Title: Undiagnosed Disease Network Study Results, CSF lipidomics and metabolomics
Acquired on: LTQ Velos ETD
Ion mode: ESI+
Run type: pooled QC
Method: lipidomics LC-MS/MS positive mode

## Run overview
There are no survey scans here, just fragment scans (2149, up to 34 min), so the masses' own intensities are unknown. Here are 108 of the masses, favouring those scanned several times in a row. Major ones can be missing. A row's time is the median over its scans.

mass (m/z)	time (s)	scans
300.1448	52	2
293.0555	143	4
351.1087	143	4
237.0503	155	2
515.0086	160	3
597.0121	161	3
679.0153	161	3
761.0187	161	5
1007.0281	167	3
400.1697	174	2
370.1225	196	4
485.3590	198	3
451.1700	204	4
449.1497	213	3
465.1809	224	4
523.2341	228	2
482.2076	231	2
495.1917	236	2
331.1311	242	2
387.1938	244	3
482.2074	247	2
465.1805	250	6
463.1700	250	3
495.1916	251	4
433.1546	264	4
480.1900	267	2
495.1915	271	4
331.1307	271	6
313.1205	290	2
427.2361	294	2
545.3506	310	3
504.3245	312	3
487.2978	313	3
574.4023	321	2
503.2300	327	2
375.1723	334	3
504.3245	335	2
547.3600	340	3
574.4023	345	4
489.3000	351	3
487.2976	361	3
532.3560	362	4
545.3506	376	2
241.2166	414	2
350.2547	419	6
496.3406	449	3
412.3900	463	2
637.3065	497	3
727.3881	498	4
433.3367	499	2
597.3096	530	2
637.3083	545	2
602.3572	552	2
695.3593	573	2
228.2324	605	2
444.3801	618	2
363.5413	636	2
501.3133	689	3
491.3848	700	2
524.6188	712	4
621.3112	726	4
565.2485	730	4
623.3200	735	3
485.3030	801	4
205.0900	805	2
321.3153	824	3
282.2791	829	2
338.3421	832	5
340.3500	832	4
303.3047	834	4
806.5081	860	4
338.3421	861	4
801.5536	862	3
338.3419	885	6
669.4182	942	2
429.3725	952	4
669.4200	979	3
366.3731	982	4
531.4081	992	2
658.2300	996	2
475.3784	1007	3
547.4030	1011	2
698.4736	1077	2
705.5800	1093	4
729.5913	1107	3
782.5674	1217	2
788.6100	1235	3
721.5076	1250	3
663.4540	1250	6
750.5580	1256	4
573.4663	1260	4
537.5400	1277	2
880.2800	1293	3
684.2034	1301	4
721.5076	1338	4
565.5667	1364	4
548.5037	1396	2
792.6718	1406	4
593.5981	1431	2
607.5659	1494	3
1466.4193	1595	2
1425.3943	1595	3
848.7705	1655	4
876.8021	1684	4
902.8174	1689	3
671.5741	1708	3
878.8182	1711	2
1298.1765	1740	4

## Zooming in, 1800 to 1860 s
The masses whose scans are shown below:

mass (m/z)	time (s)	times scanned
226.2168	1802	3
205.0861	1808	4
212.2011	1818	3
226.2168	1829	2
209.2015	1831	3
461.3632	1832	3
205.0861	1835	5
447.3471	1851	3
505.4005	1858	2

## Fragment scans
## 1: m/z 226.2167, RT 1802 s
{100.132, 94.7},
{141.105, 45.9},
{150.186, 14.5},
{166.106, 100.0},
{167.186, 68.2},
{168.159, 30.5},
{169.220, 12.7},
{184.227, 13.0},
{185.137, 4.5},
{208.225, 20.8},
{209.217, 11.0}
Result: Ion formula probably C14H28NO+. A better scan would help confirm this. Much of the strong signal is not assigned to this ion.

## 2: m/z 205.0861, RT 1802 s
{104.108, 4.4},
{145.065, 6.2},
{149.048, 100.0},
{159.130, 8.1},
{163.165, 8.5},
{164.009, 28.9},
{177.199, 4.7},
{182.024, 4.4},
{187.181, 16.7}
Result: Likely siloxane background ion. A better scan would help confirm this. Estimated probability 0.93.

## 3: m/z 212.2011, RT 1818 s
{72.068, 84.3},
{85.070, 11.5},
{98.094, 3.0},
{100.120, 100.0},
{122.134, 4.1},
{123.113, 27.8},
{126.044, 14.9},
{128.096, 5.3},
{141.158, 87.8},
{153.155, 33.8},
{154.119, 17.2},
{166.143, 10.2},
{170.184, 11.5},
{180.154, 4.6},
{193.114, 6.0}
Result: Ion formula probably C13H26NO+. Much of the strong signal is not assigned to this ion.

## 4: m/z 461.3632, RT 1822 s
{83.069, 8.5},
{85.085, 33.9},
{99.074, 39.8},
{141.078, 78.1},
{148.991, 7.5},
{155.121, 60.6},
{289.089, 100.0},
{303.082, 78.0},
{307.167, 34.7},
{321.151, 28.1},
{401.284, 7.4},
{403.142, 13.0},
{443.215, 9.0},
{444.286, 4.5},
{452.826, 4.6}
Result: Ion formula probably C29H49O4+. Another ion of the same compound would help confirm this. Much of the strong signal is not assigned to this ion.

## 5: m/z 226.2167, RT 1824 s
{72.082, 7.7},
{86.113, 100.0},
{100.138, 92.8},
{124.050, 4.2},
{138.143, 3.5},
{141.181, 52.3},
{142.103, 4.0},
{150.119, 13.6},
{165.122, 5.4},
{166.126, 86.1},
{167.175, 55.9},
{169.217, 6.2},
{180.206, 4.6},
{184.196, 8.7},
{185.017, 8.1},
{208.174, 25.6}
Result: Ion formula probably C14H28NO+. A better scan would help confirm this. Much of the strong signal is not assigned to this ion.

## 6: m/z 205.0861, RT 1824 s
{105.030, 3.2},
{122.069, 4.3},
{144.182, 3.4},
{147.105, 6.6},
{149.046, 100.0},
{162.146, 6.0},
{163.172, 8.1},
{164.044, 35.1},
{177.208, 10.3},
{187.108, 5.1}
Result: Ion formula probably C12H13O3+. A better scan would help confirm this. Much of the strong signal is not assigned to this ion.

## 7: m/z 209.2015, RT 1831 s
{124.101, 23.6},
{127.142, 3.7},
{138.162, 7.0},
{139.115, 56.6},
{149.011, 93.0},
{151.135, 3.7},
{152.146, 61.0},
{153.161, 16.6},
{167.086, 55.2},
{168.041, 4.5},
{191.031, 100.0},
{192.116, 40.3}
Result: The ion is C13H25N2+. A better scan would help confirm this. Much of the strong signal is not assigned to this ion.

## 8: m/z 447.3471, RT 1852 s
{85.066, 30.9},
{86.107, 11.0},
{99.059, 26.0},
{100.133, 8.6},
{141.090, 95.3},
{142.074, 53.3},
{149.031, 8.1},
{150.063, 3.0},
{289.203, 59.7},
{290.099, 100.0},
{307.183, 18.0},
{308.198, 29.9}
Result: Ion formula probably C28H47O4+. A better scan would help confirm this. Much of the strong signal is not assigned to this ion.

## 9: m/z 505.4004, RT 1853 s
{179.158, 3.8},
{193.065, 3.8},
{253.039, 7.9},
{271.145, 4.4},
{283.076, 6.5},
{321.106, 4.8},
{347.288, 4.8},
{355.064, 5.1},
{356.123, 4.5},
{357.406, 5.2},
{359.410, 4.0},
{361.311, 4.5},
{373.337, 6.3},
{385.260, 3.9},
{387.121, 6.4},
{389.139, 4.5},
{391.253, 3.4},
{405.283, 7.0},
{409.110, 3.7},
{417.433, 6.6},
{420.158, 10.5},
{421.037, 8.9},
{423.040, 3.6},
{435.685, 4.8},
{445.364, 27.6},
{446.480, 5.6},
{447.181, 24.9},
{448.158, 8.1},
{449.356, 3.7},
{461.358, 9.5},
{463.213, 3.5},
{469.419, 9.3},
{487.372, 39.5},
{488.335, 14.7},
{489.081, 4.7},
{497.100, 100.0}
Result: Ion formula probably C30H53N2O4+. A better scan would help confirm this.

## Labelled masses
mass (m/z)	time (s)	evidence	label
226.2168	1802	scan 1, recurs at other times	tentatively C14H28NO+ (the spectrum may be mixed) (perhaps background, or a peak's tail)
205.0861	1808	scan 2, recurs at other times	probably a siloxane background ion (perhaps background, or a peak's tail)
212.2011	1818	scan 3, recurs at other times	tentatively C13H26NO+ (the spectrum may be mixed) (perhaps background, or a peak's tail)
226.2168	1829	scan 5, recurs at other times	tentatively C14H28NO+ (the spectrum may be mixed) (perhaps background, or a peak's tail)
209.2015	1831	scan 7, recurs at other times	probably C13H25N2+ (the spectrum may be mixed) (perhaps background, or a peak's tail)
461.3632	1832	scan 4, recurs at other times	tentatively C29H49O4+ (the spectrum may be mixed) (perhaps background, or a peak's tail)
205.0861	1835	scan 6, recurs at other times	tentatively C12H13O3+ (the spectrum may be mixed) (perhaps background, or a peak's tail)
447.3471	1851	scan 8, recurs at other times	tentatively C28H47O4+ (the spectrum may be mixed) (perhaps background, or a peak's tail)
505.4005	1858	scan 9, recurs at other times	tentatively C30H53N2O4+ (perhaps background, or a peak's tail)